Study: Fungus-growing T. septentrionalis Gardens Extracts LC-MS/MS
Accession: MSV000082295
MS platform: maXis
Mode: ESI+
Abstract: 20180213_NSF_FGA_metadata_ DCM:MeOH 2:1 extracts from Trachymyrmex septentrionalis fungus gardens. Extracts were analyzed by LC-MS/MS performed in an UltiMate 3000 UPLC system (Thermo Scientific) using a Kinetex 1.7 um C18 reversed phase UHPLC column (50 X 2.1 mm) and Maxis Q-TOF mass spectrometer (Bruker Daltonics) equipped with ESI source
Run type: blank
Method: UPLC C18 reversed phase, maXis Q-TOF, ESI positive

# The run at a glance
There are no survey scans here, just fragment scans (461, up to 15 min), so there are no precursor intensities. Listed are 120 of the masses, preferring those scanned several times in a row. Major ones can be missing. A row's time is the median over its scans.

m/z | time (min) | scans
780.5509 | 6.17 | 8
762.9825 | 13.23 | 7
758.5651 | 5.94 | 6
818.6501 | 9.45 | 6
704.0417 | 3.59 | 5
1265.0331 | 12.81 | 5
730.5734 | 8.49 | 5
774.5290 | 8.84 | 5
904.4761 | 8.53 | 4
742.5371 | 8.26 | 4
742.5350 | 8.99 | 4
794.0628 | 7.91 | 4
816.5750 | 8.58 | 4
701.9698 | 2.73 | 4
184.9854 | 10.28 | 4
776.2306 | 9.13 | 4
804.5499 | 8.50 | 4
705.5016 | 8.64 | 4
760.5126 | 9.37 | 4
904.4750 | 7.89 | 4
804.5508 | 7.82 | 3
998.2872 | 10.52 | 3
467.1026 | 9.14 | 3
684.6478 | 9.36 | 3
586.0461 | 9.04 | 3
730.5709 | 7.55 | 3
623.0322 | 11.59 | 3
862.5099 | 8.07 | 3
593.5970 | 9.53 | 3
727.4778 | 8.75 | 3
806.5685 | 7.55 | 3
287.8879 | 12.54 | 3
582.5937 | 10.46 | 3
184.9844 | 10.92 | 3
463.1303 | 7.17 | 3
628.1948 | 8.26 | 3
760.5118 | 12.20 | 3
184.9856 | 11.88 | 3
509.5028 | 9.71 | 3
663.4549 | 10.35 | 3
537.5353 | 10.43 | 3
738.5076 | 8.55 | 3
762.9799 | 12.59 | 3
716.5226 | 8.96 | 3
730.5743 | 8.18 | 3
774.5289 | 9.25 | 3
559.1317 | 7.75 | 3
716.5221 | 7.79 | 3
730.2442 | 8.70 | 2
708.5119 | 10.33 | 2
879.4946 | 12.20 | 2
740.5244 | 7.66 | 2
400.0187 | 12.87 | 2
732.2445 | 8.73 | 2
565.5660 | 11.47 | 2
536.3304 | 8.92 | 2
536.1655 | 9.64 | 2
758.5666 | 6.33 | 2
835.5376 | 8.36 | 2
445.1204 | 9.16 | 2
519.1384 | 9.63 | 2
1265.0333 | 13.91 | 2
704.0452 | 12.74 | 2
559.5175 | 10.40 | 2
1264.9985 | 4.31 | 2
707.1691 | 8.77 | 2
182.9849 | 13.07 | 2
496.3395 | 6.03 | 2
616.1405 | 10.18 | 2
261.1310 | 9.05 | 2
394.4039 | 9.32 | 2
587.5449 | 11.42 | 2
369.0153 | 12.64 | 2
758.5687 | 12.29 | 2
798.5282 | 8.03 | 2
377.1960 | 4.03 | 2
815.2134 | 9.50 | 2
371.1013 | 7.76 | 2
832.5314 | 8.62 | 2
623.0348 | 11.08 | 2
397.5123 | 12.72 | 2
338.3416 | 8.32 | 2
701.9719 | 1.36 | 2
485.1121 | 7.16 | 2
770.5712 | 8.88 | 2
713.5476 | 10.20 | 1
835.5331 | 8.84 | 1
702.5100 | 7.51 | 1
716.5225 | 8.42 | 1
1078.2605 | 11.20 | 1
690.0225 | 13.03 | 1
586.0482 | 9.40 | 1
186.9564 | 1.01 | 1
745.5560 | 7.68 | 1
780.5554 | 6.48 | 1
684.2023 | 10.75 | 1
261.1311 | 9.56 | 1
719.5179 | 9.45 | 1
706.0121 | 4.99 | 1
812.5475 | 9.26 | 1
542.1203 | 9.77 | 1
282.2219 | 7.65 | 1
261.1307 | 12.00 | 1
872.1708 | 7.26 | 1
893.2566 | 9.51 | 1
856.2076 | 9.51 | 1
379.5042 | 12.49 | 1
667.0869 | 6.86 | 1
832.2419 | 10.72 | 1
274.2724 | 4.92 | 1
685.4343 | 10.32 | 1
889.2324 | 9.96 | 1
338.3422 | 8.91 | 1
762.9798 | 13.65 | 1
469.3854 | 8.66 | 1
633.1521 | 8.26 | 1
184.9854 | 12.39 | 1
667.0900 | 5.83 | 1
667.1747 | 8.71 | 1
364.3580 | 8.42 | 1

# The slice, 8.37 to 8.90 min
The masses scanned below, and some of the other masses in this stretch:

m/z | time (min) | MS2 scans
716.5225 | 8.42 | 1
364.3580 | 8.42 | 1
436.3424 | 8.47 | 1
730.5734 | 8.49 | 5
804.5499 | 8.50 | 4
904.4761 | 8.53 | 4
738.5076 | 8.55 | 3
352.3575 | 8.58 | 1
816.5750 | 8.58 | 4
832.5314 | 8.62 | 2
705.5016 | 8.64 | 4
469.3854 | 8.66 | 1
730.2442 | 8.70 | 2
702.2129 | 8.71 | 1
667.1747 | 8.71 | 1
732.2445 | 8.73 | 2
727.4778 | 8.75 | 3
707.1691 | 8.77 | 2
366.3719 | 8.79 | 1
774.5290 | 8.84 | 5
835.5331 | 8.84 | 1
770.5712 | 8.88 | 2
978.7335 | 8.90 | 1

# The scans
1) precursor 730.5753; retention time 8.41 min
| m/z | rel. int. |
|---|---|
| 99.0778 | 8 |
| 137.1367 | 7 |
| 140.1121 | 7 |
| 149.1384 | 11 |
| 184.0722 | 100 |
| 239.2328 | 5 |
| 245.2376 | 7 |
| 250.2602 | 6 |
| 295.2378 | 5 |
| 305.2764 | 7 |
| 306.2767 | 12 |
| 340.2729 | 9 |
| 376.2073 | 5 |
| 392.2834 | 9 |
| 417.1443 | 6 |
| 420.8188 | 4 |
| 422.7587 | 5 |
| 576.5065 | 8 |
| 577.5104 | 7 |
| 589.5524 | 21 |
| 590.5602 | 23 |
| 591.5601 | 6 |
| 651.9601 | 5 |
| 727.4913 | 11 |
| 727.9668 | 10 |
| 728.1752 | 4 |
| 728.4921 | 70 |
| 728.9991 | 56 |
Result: Best ion formula, uncertain: C41H81NO7P+.

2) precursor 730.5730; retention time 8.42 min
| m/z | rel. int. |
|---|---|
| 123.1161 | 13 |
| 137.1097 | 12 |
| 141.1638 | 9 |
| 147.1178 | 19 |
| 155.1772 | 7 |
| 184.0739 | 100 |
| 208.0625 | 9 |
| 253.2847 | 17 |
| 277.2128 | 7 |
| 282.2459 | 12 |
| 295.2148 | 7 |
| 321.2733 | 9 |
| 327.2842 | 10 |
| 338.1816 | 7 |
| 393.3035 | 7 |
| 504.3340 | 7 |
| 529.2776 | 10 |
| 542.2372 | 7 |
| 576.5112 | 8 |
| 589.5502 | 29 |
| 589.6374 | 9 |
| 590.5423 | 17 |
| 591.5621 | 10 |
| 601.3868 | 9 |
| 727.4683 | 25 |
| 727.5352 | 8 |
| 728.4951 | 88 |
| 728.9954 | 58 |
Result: Best ion formula, uncertain: C41H81NO7P+. Class: Glycerophospholipids.
Assigned peaks:
  184.0739 C5H15NO4P+
  147.1178 C11H15+
  141.1638 C10H21+
  123.1161 C9H15+

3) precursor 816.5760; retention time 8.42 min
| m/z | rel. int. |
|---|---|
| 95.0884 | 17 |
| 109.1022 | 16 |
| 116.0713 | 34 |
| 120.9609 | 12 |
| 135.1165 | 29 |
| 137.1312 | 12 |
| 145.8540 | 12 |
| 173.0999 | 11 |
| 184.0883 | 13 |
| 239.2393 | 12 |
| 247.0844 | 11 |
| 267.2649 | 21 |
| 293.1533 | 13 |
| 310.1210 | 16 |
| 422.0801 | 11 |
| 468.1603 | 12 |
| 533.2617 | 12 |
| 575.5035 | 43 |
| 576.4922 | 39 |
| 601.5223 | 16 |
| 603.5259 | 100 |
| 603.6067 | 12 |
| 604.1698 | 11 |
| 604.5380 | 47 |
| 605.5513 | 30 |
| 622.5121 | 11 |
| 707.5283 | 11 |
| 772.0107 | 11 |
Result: Best ion formula, uncertain: C44H83NO10P+. Class: Glycerophospholipids.
Assigned peaks:
  707.5283 C38H76O9P+
  605.5513 C39H73O4+
  603.6067 C41H79O2+
  575.5035 C37H67O4+
  247.0844 C13H13NO4+•
  135.1165 C10H15+
  109.1022 C8H13+

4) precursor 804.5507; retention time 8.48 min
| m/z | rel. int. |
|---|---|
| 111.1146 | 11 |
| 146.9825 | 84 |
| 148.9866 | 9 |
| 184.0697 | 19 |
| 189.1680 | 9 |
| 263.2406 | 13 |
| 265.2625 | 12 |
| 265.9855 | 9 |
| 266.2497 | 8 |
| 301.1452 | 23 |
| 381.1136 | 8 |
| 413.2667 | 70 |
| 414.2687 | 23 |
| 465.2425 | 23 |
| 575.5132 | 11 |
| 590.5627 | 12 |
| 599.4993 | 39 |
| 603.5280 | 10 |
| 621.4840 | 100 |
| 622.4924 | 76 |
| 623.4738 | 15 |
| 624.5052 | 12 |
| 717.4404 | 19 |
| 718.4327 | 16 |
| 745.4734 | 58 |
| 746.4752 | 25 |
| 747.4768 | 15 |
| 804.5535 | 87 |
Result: A weak lead: PC O-36:5;O, C44H80NO8P, [M+Na]+. A better scan would help confirm this.
Assigned peaks:
  804.5535 precursor
  745.4734 C41H71NaO8P+ (loss of C3H9N)
  465.2425 C25H38O6P+
  301.1452 C18H21O4+
  266.2497 C17H32NO+
  146.9825 C2H5NaO4P+

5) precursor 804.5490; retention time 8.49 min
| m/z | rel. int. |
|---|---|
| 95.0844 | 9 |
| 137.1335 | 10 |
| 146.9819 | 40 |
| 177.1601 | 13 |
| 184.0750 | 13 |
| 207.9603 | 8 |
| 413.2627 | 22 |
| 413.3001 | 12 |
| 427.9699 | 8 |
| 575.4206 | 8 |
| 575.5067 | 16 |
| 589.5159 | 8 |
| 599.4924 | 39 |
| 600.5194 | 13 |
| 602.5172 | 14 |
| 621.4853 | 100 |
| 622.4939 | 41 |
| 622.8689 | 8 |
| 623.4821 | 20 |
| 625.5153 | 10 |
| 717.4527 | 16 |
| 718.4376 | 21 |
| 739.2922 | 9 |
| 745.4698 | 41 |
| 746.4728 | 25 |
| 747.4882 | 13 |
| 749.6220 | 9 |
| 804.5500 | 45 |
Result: Likely formula C44H80NO8P ([M+Na]+, ion C44H80NNaO8P+). Class: Glycerophospholipids.
Assigned peaks:
  804.5500 precursor
  747.4882 C41H73NaO8P+ (loss of C3H7N)
  746.4728 C40H70NNaO8P+ (loss of C4H10)
  718.4376 C38H66NNaO8P+ (loss of C6H14)
  717.4527 C39H67NaO8P+ (loss of C5H13N)
  575.5067 C37H67O4+
  207.9603 C2H4NNaO7P+
  184.0750 C12H10NO+
  146.9819 C2H5NaO4P+
  137.1335 C10H17+

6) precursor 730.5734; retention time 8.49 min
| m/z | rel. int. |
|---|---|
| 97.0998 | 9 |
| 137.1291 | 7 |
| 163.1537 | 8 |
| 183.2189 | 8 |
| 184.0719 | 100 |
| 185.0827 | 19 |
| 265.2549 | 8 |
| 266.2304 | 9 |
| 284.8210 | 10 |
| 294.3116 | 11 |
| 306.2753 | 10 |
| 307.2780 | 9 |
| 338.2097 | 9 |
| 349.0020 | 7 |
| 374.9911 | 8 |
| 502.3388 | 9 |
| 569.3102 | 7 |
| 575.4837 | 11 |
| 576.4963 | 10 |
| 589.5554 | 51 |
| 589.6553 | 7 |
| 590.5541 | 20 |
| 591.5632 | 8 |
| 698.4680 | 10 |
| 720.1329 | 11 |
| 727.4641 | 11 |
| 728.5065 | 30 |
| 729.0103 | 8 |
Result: The ion is C41H81NO7P+. Class: Glycerophospholipids.
Assigned peaks:
  590.5541 C38H72NO3+
  589.5554 C39H73O3+
  575.4837 C33H68O5P+
  265.2549 C18H33O+

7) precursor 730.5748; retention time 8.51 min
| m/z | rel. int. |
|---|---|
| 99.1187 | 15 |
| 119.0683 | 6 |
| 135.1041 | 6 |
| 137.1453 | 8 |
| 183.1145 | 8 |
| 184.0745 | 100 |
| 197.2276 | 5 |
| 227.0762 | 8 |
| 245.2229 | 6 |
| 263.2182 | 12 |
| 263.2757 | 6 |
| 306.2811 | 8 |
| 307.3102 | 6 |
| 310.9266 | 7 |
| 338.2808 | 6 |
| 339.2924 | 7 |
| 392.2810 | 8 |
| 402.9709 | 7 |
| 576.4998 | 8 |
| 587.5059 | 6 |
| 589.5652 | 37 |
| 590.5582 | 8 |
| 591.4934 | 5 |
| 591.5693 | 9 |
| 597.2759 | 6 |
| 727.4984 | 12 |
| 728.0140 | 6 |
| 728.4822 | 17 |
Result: Best ion formula, uncertain: C41H81NO7P+. Class: Glycerophospholipids.
Assigned peaks:
  591.5693 C39H75O3+
  589.5652 C36H78O3P+
  587.5059 C38H67O4+
  576.4998 C36H66NO4+
  392.2810 C23H38NO4+
  338.2808 C17H41NO3P+
  306.2811 C20H36NO+
  263.2757 C19H35+
  197.2276 C14H29+
  183.1145 C7H20O3P+

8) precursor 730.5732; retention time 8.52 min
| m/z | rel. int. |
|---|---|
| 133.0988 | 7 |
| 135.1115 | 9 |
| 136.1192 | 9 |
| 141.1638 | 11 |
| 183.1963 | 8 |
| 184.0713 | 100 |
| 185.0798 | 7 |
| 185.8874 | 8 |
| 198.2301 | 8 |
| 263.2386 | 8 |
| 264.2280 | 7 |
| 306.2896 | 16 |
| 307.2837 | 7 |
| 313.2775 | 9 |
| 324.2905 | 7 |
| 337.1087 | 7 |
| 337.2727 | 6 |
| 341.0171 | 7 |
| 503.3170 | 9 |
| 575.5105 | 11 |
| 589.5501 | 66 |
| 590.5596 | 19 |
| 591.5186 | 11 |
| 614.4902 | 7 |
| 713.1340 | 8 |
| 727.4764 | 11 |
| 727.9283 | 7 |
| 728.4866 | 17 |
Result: Best ion formula, uncertain: C41H81NO7P+.

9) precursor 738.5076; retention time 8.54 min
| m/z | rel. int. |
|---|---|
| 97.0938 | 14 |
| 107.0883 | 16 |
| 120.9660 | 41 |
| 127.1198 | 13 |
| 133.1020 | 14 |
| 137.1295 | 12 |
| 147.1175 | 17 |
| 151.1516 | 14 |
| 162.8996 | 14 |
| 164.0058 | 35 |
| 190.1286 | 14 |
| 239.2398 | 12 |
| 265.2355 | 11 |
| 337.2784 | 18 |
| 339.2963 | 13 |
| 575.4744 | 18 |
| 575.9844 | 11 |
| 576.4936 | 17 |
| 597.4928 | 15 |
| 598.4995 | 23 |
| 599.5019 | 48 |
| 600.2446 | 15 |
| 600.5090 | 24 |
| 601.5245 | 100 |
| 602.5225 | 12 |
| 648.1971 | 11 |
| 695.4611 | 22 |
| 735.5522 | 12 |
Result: Best ion formula, uncertain: C41H73NO8P+.

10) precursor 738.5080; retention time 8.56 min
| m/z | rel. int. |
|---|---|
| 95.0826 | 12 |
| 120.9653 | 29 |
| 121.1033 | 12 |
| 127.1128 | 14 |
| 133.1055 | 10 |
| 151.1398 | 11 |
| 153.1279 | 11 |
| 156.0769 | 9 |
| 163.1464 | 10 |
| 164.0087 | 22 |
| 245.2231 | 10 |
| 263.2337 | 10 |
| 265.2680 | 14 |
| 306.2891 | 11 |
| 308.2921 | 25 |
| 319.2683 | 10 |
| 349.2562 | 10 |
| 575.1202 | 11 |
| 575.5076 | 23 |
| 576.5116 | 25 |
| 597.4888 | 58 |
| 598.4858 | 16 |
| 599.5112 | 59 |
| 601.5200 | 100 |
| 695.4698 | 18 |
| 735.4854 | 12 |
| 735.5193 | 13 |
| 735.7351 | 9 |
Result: A weak lead: PE 36:5, C41H72NO8P, [M+H]+.

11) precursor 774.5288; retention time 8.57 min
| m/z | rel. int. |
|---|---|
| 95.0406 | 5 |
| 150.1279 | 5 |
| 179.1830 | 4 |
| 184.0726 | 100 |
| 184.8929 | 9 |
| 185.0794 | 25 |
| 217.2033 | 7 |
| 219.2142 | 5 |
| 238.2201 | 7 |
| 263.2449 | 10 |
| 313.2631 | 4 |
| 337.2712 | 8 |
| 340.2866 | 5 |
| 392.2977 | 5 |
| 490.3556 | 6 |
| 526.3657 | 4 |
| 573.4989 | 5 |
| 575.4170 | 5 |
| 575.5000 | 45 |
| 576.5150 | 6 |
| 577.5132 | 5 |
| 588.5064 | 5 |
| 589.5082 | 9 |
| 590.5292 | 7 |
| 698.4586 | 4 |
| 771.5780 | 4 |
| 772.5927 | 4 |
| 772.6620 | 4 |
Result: Likely the lipid PS 35:2 (C41H76NO10P, [M+H]+).
Assigned peaks:
  590.5292 C34H73NO4P+
  573.4989 C34H70O4P+
  526.3657 C29H53NO5P+
  490.3556 C29H48NO5+
  392.2977 C27H38NO+
  340.2866 C20H38NO3+
  184.0726 C5H15NO4P+
  150.1279 C10H16N+

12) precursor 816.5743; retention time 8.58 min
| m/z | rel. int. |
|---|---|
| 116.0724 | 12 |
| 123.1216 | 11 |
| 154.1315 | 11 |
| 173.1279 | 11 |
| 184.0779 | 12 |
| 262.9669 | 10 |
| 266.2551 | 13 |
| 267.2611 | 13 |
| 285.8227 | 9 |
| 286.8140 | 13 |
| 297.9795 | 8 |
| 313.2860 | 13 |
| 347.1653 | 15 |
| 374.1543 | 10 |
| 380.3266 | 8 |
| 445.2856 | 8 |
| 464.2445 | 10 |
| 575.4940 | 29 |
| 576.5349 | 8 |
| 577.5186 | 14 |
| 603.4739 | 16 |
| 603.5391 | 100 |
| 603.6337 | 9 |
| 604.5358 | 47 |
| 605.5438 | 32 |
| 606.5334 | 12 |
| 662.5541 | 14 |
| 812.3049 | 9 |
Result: Likely the lipid PS 38:2 (C44H82NO10P, [M+H]+).
Assigned peaks:
  577.5186 C37H69O4+
  576.5349 C37H70NO3+
  464.2445 C21H39NO8P+
  445.2856 C27H42O3P+
  380.3266 C20H47NO3P+
  347.1653 C23H23O3+

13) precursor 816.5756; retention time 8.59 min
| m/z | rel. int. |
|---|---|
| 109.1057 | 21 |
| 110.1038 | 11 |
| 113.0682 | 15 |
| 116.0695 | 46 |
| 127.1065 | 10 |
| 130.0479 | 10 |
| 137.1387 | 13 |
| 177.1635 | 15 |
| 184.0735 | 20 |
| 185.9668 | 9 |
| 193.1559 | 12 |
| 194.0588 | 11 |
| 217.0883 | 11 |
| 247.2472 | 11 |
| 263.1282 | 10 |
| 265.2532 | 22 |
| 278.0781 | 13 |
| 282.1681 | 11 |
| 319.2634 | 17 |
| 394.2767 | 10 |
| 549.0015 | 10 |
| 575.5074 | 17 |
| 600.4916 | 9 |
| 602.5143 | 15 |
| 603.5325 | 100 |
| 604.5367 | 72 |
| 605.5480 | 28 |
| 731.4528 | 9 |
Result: Likely formula C44H82NO10P ([M+H]+, ion C44H83NO10P+). Class: Glycerophospholipids.
Candidates for C44H82NO10P [M+H]+, with the chance of each:
  CCCCCC=CCC=CCCCCCCCC(=O)OC(COC(=O)CCCCCCCCCCCCCCCCC)COP(=O)(O)OCCNC(C)C(=O)O, p=20%
  CCCCCCCCC=CCCCCCCCC(=O)OCC(COP(=O)(O)OCCNC(=O)OCC)OC(=O)CCCCCCCC=CCCCCCCCC, p=14%
  other, p=66%
Assigned peaks:
  605.5480 C39H73O4+
  603.5325 C39H71O4+
  602.5143 C38H68NO4+
  575.5074 C37H67O4+
  394.2767 C26H36NO2+
  319.2634 C21H35O2+
  278.0781 C10H17NO6P+
  265.2532 C18H33O+
  263.1282 C15H19O4+
  217.0883 C16H11N+•
  184.0735 C5H15NO4P+
  177.1635 C13H21+
  116.0695 C5H10NO2+

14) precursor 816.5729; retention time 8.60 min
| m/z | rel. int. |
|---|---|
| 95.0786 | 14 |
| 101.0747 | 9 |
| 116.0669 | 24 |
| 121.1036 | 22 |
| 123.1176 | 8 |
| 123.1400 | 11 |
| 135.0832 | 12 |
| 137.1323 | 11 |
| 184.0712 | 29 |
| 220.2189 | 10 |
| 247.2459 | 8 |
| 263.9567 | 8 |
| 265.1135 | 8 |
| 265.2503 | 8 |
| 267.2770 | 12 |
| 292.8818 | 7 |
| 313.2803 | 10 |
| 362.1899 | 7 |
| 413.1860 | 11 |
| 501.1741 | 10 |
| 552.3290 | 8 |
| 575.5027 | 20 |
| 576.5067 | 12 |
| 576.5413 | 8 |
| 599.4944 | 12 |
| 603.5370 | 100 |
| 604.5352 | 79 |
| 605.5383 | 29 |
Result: Likely formula C44H82NO10P ([M+H]+, ion C44H83NO10P+). Class: Glycerophospholipids.
Candidates for C44H82NO10P [M+H]+, with the chance of each:
  CCCCCC=CCC=CCCCCCCCC(=O)OC(COC(=O)CCCCCCCCCCCCCCCCC)COP(=O)(O)OCCNC(C)C(=O)O, p=9%
  CCCCCCCCC=CCCCCCCCC(=O)OCC(COP(=O)(O)OCCNC(=O)OCC)OC(=O)CCCCCCCC=CCCCCCCCC, p=8%
  other, p=83%
Assigned peaks:
  603.5370 C39H71O4+
  599.4944 C38H65NO4+•
  575.5027 C37H67O4+
  552.3290 C26H51NO9P+
  413.1860 C24H30O4P+
  137.1323 C10H17+
  123.1176 C9H15+

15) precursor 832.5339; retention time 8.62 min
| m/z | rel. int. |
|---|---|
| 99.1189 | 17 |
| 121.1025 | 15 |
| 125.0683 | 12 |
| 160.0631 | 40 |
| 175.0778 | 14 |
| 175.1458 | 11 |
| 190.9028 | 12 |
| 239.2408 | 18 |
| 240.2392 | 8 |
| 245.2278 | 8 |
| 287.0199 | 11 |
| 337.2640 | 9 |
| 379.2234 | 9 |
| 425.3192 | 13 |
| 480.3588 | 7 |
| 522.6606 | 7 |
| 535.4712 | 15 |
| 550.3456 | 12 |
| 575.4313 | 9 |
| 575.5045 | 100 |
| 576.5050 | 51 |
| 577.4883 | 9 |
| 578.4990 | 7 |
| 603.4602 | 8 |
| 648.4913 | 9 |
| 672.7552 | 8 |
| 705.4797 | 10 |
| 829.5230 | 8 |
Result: A weak lead: PI O-34:5, C43H75O12P, [M+NH4]+.
Assigned peaks:
  603.4602 C37H63O6+
  578.4990 C32H68NO7+
  575.5045 C37H67O4+
  575.4313 C35H59O6+
  550.3456 C31H51O6P+•
  535.4712 C34H63O4+
  480.3588 C28H51NO3P+
  379.2234 C18H36O6P+
  245.2278 C18H29+
  121.1025 C9H13+

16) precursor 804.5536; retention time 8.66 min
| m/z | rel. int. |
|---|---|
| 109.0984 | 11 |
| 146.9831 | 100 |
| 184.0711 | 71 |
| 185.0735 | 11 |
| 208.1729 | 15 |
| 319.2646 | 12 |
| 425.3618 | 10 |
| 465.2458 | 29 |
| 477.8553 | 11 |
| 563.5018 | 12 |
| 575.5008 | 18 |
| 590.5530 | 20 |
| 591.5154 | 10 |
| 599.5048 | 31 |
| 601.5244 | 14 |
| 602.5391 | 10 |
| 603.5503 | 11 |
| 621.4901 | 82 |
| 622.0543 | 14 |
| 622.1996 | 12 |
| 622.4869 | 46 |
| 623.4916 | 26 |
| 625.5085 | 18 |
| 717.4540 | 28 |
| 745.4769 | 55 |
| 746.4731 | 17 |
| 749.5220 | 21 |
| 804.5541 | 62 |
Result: Likely the lipid PC 38:7 (C46H78NO8P, [M+H]+).
Assigned peaks:
  804.5541 precursor
  746.4731 C42H69NO8P+ (loss of C4H10)
  745.4769 C43H70O8P+ (loss of C3H9N)
  717.4540 C41H66O8P+ (loss of C5H13N)
  622.4869 C40H64NO4+
  599.5048 C39H67O4+
  590.5530 C38H72NO3+
  575.5008 C37H67O4+
  563.5018 C36H67O4+
  425.3618 C26H49O4+
  319.2646 C21H35O2+
  146.9831 C4H4O4P+

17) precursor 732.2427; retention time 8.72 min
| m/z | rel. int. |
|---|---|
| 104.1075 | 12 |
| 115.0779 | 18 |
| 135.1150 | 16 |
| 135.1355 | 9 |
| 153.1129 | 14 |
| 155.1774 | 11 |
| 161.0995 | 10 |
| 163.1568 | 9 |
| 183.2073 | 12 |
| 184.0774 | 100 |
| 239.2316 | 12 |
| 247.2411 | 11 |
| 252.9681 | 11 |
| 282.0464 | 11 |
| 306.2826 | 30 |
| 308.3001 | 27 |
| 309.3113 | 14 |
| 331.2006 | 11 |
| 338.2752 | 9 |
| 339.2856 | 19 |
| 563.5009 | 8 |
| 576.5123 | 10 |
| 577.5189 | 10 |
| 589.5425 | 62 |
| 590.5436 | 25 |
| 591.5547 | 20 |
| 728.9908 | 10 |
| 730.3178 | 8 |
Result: Small ions: 163.1568 C6H19N4O+, 104.1075 C5H14NO+. Formula: undetermined. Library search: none.

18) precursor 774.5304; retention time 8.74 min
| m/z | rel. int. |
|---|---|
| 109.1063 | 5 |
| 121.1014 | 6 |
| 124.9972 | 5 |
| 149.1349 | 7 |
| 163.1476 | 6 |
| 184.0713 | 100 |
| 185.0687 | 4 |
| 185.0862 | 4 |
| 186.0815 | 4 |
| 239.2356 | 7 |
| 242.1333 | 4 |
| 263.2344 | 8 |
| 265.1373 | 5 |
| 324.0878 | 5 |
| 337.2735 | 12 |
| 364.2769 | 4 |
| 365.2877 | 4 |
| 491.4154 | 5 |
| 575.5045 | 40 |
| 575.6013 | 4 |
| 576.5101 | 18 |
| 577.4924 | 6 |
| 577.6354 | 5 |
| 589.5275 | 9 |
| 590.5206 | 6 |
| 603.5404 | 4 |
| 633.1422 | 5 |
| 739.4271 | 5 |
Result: Best ion formula, uncertain: C41H77NO10P+.

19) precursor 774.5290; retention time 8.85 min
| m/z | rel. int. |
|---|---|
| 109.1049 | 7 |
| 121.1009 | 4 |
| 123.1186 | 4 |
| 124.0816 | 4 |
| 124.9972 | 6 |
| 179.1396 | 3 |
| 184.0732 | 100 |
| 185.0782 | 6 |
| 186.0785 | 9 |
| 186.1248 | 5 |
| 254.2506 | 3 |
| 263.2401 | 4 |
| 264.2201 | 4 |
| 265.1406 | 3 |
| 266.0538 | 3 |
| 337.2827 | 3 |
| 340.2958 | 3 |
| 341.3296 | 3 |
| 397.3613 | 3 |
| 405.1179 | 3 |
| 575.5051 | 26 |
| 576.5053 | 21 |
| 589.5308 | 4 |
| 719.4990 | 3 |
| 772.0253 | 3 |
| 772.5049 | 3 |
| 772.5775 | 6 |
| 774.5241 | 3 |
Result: Likely formula C41H76NO10P ([M+H]+, ion C41H77NO10P+). Class: Glycerophospholipids.
Assigned peaks:
  774.5241 precursor
  589.5308 C35H74O4P+
  575.5051 C37H67O4+
  184.0732 C5H15NO4P+
  121.1009 C9H13+

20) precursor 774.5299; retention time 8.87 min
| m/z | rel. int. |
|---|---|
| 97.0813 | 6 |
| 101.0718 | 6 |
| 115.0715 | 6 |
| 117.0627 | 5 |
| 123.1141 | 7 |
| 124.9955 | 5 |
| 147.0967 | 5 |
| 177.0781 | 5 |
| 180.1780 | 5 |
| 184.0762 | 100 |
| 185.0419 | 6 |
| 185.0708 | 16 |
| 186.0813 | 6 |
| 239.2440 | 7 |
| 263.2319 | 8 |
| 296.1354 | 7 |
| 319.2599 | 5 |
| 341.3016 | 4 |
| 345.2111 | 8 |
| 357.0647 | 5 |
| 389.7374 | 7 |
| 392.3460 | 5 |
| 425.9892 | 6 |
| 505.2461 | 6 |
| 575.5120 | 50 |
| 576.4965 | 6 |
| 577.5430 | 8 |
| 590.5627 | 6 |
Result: Likely formula C41H76NO10P ([M+H]+, ion C41H77NO10P+). Class: Glycerophospholipids.
Assigned peaks:
  184.0762 C12H10NO+

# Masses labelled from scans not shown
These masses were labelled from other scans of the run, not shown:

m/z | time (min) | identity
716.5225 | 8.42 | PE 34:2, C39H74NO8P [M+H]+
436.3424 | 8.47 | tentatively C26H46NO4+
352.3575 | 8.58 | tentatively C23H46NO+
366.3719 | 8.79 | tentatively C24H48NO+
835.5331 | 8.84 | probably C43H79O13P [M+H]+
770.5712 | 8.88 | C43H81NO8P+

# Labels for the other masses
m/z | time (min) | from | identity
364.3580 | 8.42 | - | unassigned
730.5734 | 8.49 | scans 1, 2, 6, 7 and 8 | tentatively C41H81NO7P+
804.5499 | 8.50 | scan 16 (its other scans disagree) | likely PC 38:7, C46H78NO8P [M+H]+
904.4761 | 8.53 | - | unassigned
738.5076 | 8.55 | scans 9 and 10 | tentatively PE 36:5, C41H72NO8P [M+H]+
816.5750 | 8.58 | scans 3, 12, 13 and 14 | likely PS 38:2, C44H82NO10P [M+H]+
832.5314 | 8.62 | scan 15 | tentatively PI O-34:5, C43H75O12P [M+NH4]+
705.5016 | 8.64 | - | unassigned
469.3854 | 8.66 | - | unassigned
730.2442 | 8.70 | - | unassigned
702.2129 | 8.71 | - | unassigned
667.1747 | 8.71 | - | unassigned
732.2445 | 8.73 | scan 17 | unassigned
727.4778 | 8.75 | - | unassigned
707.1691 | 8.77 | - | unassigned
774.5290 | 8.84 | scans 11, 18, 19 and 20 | likely PS 35:2, C41H76NO10P [M+H]+
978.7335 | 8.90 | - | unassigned